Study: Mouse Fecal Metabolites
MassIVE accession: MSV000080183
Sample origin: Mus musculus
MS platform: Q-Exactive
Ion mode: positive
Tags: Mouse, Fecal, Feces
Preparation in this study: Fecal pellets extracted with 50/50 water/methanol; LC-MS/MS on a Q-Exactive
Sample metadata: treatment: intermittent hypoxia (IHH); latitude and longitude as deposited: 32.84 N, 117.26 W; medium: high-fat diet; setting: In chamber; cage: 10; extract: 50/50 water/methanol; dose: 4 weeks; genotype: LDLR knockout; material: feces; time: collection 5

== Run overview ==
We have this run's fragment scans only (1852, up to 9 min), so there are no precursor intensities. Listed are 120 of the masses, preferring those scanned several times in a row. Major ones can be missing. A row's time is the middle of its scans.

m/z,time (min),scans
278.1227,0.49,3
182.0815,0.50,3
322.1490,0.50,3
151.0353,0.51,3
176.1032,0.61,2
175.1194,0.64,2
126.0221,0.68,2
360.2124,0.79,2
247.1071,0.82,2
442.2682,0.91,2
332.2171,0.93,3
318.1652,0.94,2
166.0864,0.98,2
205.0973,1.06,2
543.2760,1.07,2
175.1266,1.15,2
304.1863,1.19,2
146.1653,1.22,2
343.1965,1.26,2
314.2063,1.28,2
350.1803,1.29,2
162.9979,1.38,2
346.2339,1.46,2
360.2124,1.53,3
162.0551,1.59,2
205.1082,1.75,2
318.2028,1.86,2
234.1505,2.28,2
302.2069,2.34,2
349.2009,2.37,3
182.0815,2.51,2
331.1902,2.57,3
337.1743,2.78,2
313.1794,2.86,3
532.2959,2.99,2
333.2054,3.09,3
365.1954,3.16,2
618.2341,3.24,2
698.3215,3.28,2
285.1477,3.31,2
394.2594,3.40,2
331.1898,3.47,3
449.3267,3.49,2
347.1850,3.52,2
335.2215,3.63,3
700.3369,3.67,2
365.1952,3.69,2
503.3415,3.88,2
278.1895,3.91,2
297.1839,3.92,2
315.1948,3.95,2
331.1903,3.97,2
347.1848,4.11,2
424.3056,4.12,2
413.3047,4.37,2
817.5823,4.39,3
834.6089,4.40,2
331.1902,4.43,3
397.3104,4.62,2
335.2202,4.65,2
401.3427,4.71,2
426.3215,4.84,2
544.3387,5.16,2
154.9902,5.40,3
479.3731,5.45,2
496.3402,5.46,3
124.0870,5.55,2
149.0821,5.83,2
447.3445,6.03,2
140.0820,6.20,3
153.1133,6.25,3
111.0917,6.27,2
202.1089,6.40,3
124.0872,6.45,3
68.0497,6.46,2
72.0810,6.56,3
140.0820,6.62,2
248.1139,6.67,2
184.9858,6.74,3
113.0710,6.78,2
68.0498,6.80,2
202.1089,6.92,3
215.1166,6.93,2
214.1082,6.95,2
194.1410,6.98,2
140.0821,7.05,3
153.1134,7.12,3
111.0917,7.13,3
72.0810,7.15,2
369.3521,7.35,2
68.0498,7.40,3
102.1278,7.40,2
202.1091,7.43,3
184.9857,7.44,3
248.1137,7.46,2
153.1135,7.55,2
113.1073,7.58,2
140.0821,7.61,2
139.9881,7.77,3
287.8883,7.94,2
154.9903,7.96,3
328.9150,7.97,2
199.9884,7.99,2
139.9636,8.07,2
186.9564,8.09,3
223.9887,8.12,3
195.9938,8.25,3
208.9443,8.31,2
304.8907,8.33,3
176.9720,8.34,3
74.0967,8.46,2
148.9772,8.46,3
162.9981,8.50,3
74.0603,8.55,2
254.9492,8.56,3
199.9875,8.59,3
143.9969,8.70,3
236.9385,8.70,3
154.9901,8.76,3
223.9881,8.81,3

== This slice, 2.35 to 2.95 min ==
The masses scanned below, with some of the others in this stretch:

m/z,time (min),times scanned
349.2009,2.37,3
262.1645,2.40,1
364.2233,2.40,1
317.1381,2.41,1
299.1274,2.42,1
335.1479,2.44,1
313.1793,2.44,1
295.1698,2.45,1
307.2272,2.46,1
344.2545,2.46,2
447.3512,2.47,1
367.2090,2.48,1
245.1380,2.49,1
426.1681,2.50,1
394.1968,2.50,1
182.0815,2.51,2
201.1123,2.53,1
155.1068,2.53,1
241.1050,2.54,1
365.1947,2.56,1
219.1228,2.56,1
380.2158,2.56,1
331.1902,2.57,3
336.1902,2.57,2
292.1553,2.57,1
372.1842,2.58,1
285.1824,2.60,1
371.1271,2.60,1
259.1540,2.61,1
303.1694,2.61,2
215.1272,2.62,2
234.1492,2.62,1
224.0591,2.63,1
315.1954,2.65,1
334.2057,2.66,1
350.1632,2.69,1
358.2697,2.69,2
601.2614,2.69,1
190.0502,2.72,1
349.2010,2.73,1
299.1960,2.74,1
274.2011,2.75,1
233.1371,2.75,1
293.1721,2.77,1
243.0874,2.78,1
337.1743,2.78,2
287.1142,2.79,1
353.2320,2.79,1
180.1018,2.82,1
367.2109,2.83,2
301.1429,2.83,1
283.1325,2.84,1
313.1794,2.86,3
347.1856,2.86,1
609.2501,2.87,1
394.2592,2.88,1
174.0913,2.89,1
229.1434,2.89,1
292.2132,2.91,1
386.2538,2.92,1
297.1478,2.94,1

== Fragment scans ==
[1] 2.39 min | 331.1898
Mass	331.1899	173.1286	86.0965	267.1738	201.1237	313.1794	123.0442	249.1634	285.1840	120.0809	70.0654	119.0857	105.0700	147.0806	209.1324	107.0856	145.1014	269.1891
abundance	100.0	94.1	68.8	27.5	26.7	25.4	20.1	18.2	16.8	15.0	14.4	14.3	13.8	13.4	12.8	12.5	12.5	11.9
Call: Precursor loses H2O to 313.1794, CH2O2 to 285.1840, CH2O2 + H2O to 267.1738. Fragments with one fitting formula: 145.1014 C11H13+, 120.0809 C8H10N+, 119.0857 C9H11+, 107.0856 C8H11+, 105.0700 C8H9+, 86.0965 C5H12N+, 70.0654 C4H8N+.

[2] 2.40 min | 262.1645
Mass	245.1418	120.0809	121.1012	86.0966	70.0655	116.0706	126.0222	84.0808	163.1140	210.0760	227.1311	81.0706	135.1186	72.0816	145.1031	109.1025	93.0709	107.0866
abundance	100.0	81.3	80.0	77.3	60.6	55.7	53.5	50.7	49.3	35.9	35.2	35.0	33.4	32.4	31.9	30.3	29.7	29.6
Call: The ion is C12H24NO5+. (p = 0.99).
Assigned peaks: 81.0706: C6H9+ (C6H15NO5 lost) | 93.0709: C7H9+ | 107.0866: C8H11+ | 121.1012: C9H13+

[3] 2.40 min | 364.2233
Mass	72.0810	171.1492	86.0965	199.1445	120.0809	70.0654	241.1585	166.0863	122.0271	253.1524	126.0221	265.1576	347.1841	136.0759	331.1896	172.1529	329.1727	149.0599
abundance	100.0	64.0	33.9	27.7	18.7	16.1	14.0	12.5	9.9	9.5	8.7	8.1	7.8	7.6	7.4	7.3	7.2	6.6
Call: Tentatively Val-Val-Phe, CC(C)C(N)C(=O)NC(C(=O)NC(Cc1ccccc1)C(=O)O)C(C)C or a related isomer (C19H29N3O4, [M+H]+). (p = 0.69). Likely class: Polypeptides.
Assigned peaks: 70.0654: C4H8N+ | 72.0810: C4H10N+ | 86.0965: C5H12N+ | 120.0809: C8H10N+ | 136.0759: C8H10NO+ | 149.0599: C9H9O2+ | 166.0863: C9H12NO2+ (C10H18N2O2 lost) | 171.1492: C9H19N2O+ (C10H11NO3 lost) | 199.1445: C10H19N2O2+ (C9H11NO2 lost) | 241.1585: C17H21O+ (C2H9N3O3 lost)

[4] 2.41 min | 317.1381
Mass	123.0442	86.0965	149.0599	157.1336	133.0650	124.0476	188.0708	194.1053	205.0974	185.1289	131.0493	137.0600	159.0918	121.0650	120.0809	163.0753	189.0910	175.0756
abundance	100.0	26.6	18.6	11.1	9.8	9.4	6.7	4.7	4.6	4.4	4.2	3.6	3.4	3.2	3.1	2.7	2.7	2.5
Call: Fragments with one fitting formula: 86.0965 C5H12N+. Formula candidates: C12H22N4O4P+ 0.22.

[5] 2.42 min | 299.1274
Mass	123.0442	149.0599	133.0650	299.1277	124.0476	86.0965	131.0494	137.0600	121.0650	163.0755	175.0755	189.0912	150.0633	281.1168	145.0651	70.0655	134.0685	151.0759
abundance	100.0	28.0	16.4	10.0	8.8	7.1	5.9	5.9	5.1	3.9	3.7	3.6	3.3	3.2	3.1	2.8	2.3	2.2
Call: The ion is C18H19O4+. (p = 1.00).
Assigned peaks: 121.0650: C8H9O+ (C10H10O3 lost) | 123.0442: C7H7O2+ (C11H12O2 lost) | 131.0494: C9H7O+ (C9H12O3 lost) | 133.0650: C9H9O+ (C9H10O3 lost) | 137.0600: C8H9O2+ (C10H10O2 lost) | 149.0599: C9H9O2+ (C9H10O2 lost) | 299.1277: C18H19O4+ precursor
Chance of each structure: 33% 2',4'-Dihydroxy-3,7':4,8'-diepoxylign-7-ene, CC=Cc1ccc2c(c1)OC(c1ccc(O)cc1O)C(C)O2 as [M+H]+ | 7% OCC(Cc1ccc(O)c(O)c1)C(CO)Cc1ccc(O)c(O)c1 as [M+H-2H2O]+ | 60% other

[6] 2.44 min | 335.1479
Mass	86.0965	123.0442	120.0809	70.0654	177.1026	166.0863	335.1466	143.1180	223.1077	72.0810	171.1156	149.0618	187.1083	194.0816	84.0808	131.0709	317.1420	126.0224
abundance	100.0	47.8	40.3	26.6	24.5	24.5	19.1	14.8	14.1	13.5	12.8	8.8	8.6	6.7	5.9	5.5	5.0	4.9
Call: Fragments with one fitting formula: 131.0709 C6H11O3+, 120.0809 C8H10N+, 86.0965 C5H12N+, 84.0808 C5H10N+, 72.0810 C4H10N+, 70.0654 C4H8N+.

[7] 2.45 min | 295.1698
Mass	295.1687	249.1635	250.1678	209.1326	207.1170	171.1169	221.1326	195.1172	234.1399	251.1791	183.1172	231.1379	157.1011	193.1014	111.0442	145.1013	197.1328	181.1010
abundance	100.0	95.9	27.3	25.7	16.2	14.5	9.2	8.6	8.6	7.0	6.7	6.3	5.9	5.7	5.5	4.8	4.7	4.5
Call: The ion is C20H23O2+. (p = 0.98).
Assigned peaks: 111.0442: C6H7O2+ (C14H16 lost) | 145.1013: C11H13+ (C9H10O2 lost) | 157.1011: C12H13+ (C8H10O2 lost) | 171.1169: C13H15+ (C7H8O2 lost) | 181.1010: C14H13+ (C6H10O2 lost) | 183.1172: C14H15+ (C6H8O2 lost) | 193.1014: C15H13+ (C5H10O2 lost) | 195.1172: C15H15+ (C5H8O2 lost) | 197.1328: C15H17+ (C5H6O2 lost) | 207.1170: C16H15+ (C4H8O2 lost) | 209.1326: C16H17+ (C4H6O2 lost) | 221.1326: C17H17+ (C3H6O2 lost) | 231.1379: C15H19O2+ (C5H4 lost) | 249.1635: C19H21+ (CH2O2 lost) | 251.1791: C19H23+ (CO2 lost) | 295.1687: C20H23O2+ precursor

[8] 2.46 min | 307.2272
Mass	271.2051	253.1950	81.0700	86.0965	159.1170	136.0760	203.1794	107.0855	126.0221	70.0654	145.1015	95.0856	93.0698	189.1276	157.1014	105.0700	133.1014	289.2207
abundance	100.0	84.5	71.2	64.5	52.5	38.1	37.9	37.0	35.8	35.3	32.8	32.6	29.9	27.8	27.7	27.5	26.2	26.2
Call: Precursor loses 2 H2O to 271.2051, 3 H2O to 253.1950. Fragments with one fitting formula: 159.1170 C12H15+, 145.1015 C11H13+, 133.1014 C10H13+, 107.0855 C8H11+, 105.0700 C8H9+, 95.0856 C7H11+, 93.0698 C7H9+, 86.0965 C5H12N+, 81.0700 C6H9+, 70.0654 C4H8N+.

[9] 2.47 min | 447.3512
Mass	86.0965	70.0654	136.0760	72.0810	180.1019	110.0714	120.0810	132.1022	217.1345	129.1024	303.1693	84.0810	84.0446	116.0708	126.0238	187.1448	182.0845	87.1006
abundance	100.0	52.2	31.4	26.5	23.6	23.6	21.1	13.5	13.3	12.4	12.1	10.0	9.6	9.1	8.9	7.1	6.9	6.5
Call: Fragments with one fitting formula: 120.0810 C8H10N+, 116.0708 C5H10NO2+, 86.0965 C5H12N+, 84.0810 C5H10N+, 84.0446 C4H6NO+, 72.0810 C4H10N+, 70.0654 C4H8N+.

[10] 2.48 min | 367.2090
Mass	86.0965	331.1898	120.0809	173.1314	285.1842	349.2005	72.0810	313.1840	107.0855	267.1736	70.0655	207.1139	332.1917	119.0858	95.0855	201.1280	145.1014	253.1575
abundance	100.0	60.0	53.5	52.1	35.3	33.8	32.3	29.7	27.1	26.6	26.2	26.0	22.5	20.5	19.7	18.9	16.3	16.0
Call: Precursor loses H2O to 349.2005, 2 H2O to 331.1898. Fragments with one fitting formula: 145.1014 C11H13+, 120.0809 C8H10N+, 119.0858 C9H11+, 107.0855 C8H11+, 95.0855 C7H11+, 86.0965 C5H12N+, 72.0810 C4H10N+, 70.0655 C4H8N+.

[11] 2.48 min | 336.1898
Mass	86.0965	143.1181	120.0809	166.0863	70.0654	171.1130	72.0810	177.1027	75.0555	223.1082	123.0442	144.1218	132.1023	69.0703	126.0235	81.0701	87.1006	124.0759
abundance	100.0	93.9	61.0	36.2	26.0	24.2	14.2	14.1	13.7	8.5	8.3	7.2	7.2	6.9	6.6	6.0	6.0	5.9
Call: Tentatively Gly-Leu-Phe, CC(C)CC(NC(=O)CN)C(=O)NC(Cc1ccccc1)C(=O)O or a related isomer (C17H25N3O4, [M+H]+). (p = 0.51).
Assigned peaks: 69.0703: C5H9+ | 70.0654: C4H8N+ | 72.0810: C4H10N+ | 75.0555: C2H7N2O+ | 81.0701: C6H9+ | 86.0965: C5H12N+ | 120.0809: C8H10N+ | 123.0442: C7H7O2+ | 124.0759: C7H10NO+ | 132.1023: C6H14NO2+ | 143.1181: C7H15N2O+ (C10H11NO3 lost) | 166.0863: C9H12NO2+ (C8H14N2O2 lost) | 171.1130: C8H15N2O2+ (C9H11NO2 lost) | 177.1027: C10H13N2O+ (C7H13NO3 lost) | 223.1082: C11H15N2O3+ (C6H11NO lost)
Chance of each structure for C17H25N3O4 [M+H]+: 29% Gly-Leu-Phe, CC(C)CC(NC(=O)CN)C(=O)NC(Cc1ccccc1)C(=O)O | 5% Gly-Phe-Leu, CC(C)CC(NC(=O)C(Cc1ccccc1)NC(=O)CN)C(=O)O | 5% Gly-Phe-Ile, CCC(C)C(NC(=O)C(Cc1ccccc1)NC(=O)CN)C(=O)O | 5% Gly-Ile-Phe, CCC(C)C(NC(=O)CN)C(=O)NC(Cc1ccccc1)C(=O)O | 56% other

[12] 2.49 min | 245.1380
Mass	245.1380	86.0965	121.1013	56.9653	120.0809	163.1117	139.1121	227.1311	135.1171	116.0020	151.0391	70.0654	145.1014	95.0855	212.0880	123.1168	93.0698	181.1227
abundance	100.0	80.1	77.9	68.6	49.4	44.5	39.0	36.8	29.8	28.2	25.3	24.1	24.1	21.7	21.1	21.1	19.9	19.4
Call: Precursor loses CH2O2 + H2O to 181.1227. Fragments with one fitting formula: 145.1014 C11H13+, 135.1171 C10H15+, 123.1168 C9H15+, 121.1013 C9H13+, 120.0809 C8H10N+, 95.0855 C7H11+, 93.0698 C7H9+, 86.0965 C5H12N+, 70.0654 C4H8N+.

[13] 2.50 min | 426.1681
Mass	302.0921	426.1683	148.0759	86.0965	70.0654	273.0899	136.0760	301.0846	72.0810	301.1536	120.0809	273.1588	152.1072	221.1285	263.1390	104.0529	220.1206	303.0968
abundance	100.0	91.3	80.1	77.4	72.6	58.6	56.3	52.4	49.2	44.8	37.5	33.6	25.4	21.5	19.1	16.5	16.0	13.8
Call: Fragments with one fitting formula: 120.0809 C8H10N+, 86.0965 C5H12N+, 72.0810 C4H10N+, 70.0654 C4H8N+. Formula candidates: C19H28N3O6S+ 0.10.

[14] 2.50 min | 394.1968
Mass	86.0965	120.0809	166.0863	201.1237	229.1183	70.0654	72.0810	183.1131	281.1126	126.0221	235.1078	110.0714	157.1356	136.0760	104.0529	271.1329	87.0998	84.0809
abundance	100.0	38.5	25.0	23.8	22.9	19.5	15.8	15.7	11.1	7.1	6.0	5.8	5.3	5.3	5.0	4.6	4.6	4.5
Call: C19H28N3O6+; most likely C19H27N3O6 as [M+H]+. No structure assigned. (p = 0.97).
Assigned peaks: 70.0654: C4H8N+ | 72.0810: C4H10N+ | 84.0809: C5H10N+ | 86.0965: C5H12N+ | 110.0714: C5H8N3+ | 120.0809: C8H10N+ | 136.0760: C8H10NO+ | 166.0863: C9H12NO2+ | 183.1131: C9H15N2O2+ | 201.1237: C9H17N2O3+ (C10H11NO3 lost) | 229.1183: C10H17N2O4+ (C9H11NO2 lost) | 235.1078: C12H15N2O3+ (C7H13NO3 lost) | 271.1329: C17H19O3+ (C2H9N3O3 lost) | 281.1126: C13H17N2O5+ (C6H11NO lost)

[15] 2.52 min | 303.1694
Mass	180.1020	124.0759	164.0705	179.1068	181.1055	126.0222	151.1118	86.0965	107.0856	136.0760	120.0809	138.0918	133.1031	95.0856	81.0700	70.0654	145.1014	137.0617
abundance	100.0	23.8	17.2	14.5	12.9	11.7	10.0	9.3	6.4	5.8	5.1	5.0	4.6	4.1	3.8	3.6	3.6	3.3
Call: C17H23N2O3+; most likely C17H22N2O3 as [M+H]+. No structure assigned. A better scan would help confirm this. (p = 0.72).
Assigned peaks: 86.0965: C5H12N+ | 95.0856: C7H11+ | 107.0856: C8H11+ (C9H12N2O3 lost) | 120.0809: C8H10N+ (C9H13NO3 lost) | 124.0759: C7H10NO+ (C10H13NO2 lost) | 136.0760: C8H10NO+ (C9H13NO2 lost) | 138.0918: C8H12NO+ (C9H11NO2 lost) | 151.1118: C10H15O+ (C7H8N2O2 lost) | 164.0705: C9H10NO2+ (C8H13NO lost) | 179.1068: C11H15O2+ (C6H8N2O lost) | 180.1020: C10H14NO2+ (C7H9NO lost)

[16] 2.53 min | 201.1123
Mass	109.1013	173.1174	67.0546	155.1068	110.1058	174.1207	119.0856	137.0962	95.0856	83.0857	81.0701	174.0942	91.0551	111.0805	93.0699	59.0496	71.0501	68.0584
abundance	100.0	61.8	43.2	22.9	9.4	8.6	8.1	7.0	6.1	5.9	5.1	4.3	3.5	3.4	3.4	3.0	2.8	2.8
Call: Tentatively Camphoric acid, CC1(C(=O)O)CCC(C(=O)O)C1(C)C (C10H16O4, [M+H]+). (p = 0.62).
Assigned peaks: 67.0546: C5H7+ (C5H10O4 lost) | 81.0701: C6H9+ (C4H8O4 lost) | 83.0857: C6H11+ (C4H6O4 lost) | 95.0856: C7H11+ (C3H6O4 lost) | 109.1013: C8H13+ (C2H4O4 lost) | 119.0856: C9H11+ | 137.0962: C9H13O+ (CH2O2 + H2O lost) | 155.1068: C9H15O2+ (CH2O2 lost) | 173.1174: C9H17O3+ (CO lost)
Chance of each structure for C10H16O4 [M+H]+: 62% Camphoric acid, CC1(C(=O)O)CCC(C(=O)O)C1(C)C | 38% other

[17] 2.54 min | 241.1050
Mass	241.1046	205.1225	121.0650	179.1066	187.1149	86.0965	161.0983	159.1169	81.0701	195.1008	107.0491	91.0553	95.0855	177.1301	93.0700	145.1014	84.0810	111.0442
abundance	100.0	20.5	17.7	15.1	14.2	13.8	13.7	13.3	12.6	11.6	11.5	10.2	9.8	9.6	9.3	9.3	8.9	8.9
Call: Precursor loses CH2O2 to 195.1008. Fragments with one fitting formula: 95.0855 C7H11+, 91.0553 C7H7+, 86.0965 C5H12N+, 84.0810 C5H10N+, 81.0701 C6H9+.

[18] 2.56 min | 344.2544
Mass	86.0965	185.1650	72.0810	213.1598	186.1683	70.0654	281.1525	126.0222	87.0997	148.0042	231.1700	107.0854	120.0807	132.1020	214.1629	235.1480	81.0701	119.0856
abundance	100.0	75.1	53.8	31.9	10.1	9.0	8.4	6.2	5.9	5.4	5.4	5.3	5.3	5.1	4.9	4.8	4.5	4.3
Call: C17H34N3O4+; most likely C17H33N3O4 as [M+H]+. No structure assigned. (p = 0.95). Likely class: Polypeptides.
Assigned peaks: 70.0654: C4H8N+ | 72.0810: C4H10N+ | 81.0701: C6H9+ | 86.0965: C5H12N+ | 107.0854: C8H11+ | 119.0856: C9H11+ | 120.0807: C8H10N+ | 132.1020: C6H14NO2+ | 185.1650: C10H21N2O+ (C7H13NO3 lost) | 213.1598: C11H21N2O2+ (C6H13NO2 lost) | 231.1700: C11H23N2O3+ (C6H11NO lost)
Chance of each structure for C17H33N3O4 [M+H]+: 6% Val-Ile-Ile, CCC(C)C(NC(=O)C(NC(=O)C(N)C(C)C)C(C)CC)C(=O)O | 4% Val-Ile-Leu, CCC(C)C(NC(=O)C(N)C(C)C)C(=O)NC(CC(C)C)C(=O)O | 3% Val-Leu-Ile, CCC(C)C(NC(=O)C(CC(C)C)NC(=O)C(N)C(C)C)C(=O)O | 87% other

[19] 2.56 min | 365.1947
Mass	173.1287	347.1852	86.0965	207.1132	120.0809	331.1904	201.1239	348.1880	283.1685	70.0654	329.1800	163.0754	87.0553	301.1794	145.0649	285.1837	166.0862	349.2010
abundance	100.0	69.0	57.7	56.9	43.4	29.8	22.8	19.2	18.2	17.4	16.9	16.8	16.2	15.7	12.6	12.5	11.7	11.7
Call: Precursor loses H2O to 347.1852, CH2O2 + H2O to 301.1794. Fragments with one fitting formula: 120.0809 C8H10N+, 87.0553 C3H7N2O+, 86.0965 C5H12N+, 70.0654 C4H8N+.

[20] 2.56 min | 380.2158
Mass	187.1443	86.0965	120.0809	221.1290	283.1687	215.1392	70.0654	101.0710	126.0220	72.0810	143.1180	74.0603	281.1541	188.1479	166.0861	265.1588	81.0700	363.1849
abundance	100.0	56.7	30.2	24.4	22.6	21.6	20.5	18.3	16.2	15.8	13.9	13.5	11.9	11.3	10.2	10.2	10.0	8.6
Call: Best ion formula, uncertain: C19H30N3O5+. (p = 0.58).
Assigned peaks: 70.0654: C4H8N+ | 72.0810: C4H10N+ | 74.0603: C3H8NO+ | 81.0700: C6H9+ | 86.0965: C5H12N+ | 101.0710: C4H9N2O+ | 120.0809: C8H10N+ | 143.1180: C7H15N2O+ | 166.0861: C9H12NO2+ | 187.1443: C9H19N2O2+ (C10H11NO3 lost) | 215.1392: C10H19N2O3+ (C9H11NO2 lost) | 221.1290: C12H17N2O2+ (C7H13NO3 lost) | 265.1588: C17H19N3+• | 281.1541: C17H19N3O+• | 283.1687: C17H21N3O+•
Chance of each structure for C19H29N3O5 [M+H]+: 21% Thr-Ile-Phe, CCC(C)C(NC(=O)C(N)C(C)O)C(=O)NC(Cc1ccccc1)C(=O)O | 14% Thr-Leu-Phe, CC(C)CC(NC(=O)C(N)C(C)O)C(=O)NC(Cc1ccccc1)C(=O)O | 4% Ile-Thr-Phe, CCC(C)C(N)C(=O)NC(C(=O)NC(Cc1ccccc1)C(=O)O)C(C)O | 3% Leu-Thr-Phe, CC(C)CC(N)C(=O)NC(C(=O)NC(Cc1ccccc1)C(=O)O)C(C)O | 58% other

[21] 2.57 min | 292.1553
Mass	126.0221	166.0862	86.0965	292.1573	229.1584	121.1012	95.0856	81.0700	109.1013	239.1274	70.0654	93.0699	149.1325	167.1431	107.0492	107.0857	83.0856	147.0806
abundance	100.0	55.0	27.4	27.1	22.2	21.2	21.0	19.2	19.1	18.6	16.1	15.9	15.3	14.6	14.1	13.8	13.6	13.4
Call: Tentatively the lipid FA 11:1 amide of taurine (C13H25NO4S, [M+H]+). A better scan would help confirm this. (p = 0.60).
Assigned peaks: 70.0654: C4H8N+ | 81.0700: C6H9+ | 83.0856: C6H11+ | 86.0965: C5H12N+ | 93.0699: C7H9+ | 95.0856: C7H11+ (C6H15NO4S lost) | 107.0492: C7H7O+ | 107.0857: C8H11+ | 109.1013: C8H13+ (C5H13NO4S lost) | 121.1012: C9H13+ | 126.0221: C2H8NO3S+ (C11H18O lost) | 147.0806: C10H11O+ | 149.1325: C11H17+ | 167.1431: C11H19O+ (C2H7NO3S lost) | 292.1573: C13H26NO4S+ precursor

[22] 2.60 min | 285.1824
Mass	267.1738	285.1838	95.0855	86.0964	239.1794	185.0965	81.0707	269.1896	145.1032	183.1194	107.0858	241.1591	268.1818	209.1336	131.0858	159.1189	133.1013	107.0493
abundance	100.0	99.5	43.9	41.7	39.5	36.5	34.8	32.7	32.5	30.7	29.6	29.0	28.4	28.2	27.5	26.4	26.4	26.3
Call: Fragments with one fitting formula: 133.1013 C10H13+, 131.0858 C10H11+, 107.0858 C8H11+, 95.0855 C7H11+, 86.0964 C5H12N+, 81.0707 C6H9+.

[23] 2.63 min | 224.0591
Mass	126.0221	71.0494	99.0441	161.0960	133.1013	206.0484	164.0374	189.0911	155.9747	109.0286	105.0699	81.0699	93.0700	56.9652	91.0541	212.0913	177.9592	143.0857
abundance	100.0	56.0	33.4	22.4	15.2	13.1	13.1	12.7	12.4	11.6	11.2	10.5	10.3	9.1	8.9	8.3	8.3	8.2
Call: C7H14NO5S+; most likely C7H13NO5S as [M+H]+. No structure assigned. (p = 0.98).
Assigned peaks: 71.0494: C4H7O+ (C3H7NO4S lost) | 81.0699: C6H9+ (CH5NO5S lost) | 91.0541: C7H7+ | 93.0700: C7H9+ | 99.0441: C5H7O2+ (C2H7NO3S lost) | 109.0286: C6H5O2+ | 126.0221: C2H8NO3S+ (C5H6O2 lost) | 164.0374: C5H10NO3S+ (C2H4O2 lost) | 206.0484: C7H12NO4S+ (H2O lost)
Chance of each structure for C7H13NO5S [M+H]+: 13% 2-(4-oxopentanoylamino)ethanesulfonic acid, CC(=O)CCC(=O)NCCS(=O)(=O)O (in silico) | 87% other

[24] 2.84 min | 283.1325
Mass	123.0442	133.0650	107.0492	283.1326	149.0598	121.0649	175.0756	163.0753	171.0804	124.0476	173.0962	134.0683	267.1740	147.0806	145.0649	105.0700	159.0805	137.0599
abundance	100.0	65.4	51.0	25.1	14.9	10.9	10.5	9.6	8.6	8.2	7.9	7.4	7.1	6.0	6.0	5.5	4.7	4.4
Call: The ion is C18H19O3+. A better scan would help confirm this. (p = 0.92).
Assigned peaks: 105.0700: C8H9+ (C10H10O3 lost) | 107.0492: C7H7O+ (C11H12O2 lost) | 121.0649: C8H9O+ (C10H10O2 lost) | 123.0442: C7H7O2+ (C11H12O lost) | 133.0650: C9H9O+ (C9H10O2 lost) | 137.0599: C8H9O2+ (C10H10O lost) | 145.0649: C10H9O+ (C8H10O2 lost) | 147.0806: C10H11O+ (C8H8O2 lost) | 149.0598: C9H9O2+ (C9H10O lost) | 159.0805: C11H11O+ (C7H8O2 lost) | 163.0753: C10H11O2+ (C8H8O lost) | 171.0804: C12H11O+ (C6H8O2 lost) | 173.0962: C12H13O+ (C6H6O2 lost) | 175.0756: C11H11O2+ (C7H8O lost) | 283.1326: C18H19O3+ precursor

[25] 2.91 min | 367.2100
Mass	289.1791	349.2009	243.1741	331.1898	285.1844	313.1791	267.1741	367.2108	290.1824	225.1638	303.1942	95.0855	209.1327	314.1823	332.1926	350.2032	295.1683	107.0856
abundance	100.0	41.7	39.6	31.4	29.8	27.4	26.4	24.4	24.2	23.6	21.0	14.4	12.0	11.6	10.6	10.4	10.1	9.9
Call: C20H31O6+; most likely C20H30O6 as [M+H]+. No structure assigned. (p = 0.83).
Assigned peaks: 95.0855: C7H11+ | 107.0856: C8H11+ | 225.1638: C17H21+ | 243.1741: C17H23O+ (C3H8O5 lost) | 267.1741: C19H23O+ | 285.1844: C19H25O2+ | 289.1791: C18H25O3+ (C2H6O3 lost) | 295.1683: C20H23O2+ | 303.1942: C19H27O3+ (CH2O2 + H2O lost) | 313.1791: C20H25O3+ (3 H2O lost) | 331.1898: C20H27O4+ (2 H2O lost) | 349.2009: C20H29O5+ (H2O lost) | 367.2108: C20H31O6+ precursor

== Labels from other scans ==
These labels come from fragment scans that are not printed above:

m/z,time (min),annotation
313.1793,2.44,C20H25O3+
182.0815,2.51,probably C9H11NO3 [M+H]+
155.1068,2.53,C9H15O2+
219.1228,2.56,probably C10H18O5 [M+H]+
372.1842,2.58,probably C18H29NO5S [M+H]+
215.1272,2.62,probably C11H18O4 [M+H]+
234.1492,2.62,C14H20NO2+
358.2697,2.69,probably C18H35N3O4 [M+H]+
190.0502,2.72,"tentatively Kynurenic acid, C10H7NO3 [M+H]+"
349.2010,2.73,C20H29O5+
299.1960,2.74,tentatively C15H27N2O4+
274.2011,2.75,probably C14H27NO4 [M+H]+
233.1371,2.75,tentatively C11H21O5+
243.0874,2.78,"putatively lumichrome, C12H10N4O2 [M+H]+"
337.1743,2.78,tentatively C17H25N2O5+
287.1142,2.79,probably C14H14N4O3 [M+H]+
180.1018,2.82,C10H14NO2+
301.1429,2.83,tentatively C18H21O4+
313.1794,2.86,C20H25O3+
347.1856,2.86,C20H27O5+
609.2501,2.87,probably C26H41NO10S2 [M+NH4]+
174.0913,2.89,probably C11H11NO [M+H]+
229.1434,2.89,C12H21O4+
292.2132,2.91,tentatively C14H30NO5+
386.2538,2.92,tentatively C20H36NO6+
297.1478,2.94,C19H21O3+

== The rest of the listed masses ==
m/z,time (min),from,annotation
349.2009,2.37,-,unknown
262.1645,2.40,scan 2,C12H24NO5+
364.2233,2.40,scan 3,"tentatively Val-Val-Phe or an isomer, C19H29N3O4 [M+H]+"
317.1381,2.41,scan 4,unknown
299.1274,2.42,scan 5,C18H19O4+
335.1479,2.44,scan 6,unknown
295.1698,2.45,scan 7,C20H23O2+
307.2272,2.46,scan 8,unknown
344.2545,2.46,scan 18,probably C17H33N3O4 [M+H]+
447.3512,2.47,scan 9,unknown
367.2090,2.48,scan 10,unknown
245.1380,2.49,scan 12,unknown
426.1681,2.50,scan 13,unknown
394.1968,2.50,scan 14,probably C19H27N3O6 [M+H]+
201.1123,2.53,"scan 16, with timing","tentatively Camphoric acid, C10H16O4 [M+H]+, though it may just be [M+H-H2O]+ of the molecule that gives 219.1228 (C10H18O5)"
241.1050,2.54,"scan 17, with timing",probably [M+Na]+ of the molecule that gives 219.1228 (C10H18O5)
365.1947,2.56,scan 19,unknown
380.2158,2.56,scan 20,tentatively C19H30N3O5+
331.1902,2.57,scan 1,unknown
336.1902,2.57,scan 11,"tentatively Gly-Leu-Phe or an isomer, C17H25N3O4 [M+H]+"
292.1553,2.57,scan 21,"tentatively FA 11:1 amide of taurine, C13H25NO4S [M+H]+"
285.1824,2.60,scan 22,unknown
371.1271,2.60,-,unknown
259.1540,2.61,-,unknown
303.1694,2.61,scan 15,probably C17H22N2O3 [M+H]+
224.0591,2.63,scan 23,probably C7H13NO5S [M+H]+
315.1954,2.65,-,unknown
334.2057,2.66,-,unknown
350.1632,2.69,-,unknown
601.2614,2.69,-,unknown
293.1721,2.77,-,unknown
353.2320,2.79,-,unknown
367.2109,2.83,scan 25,probably C20H30O6 [M+H]+
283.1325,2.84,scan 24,probably C18H19O3+
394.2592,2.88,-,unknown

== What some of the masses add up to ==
- At 2.56 min, 2 masses probably come from one molecule, C10H18O5: 219.1228 [M+H]+ and 241.1050 [M+Na]+.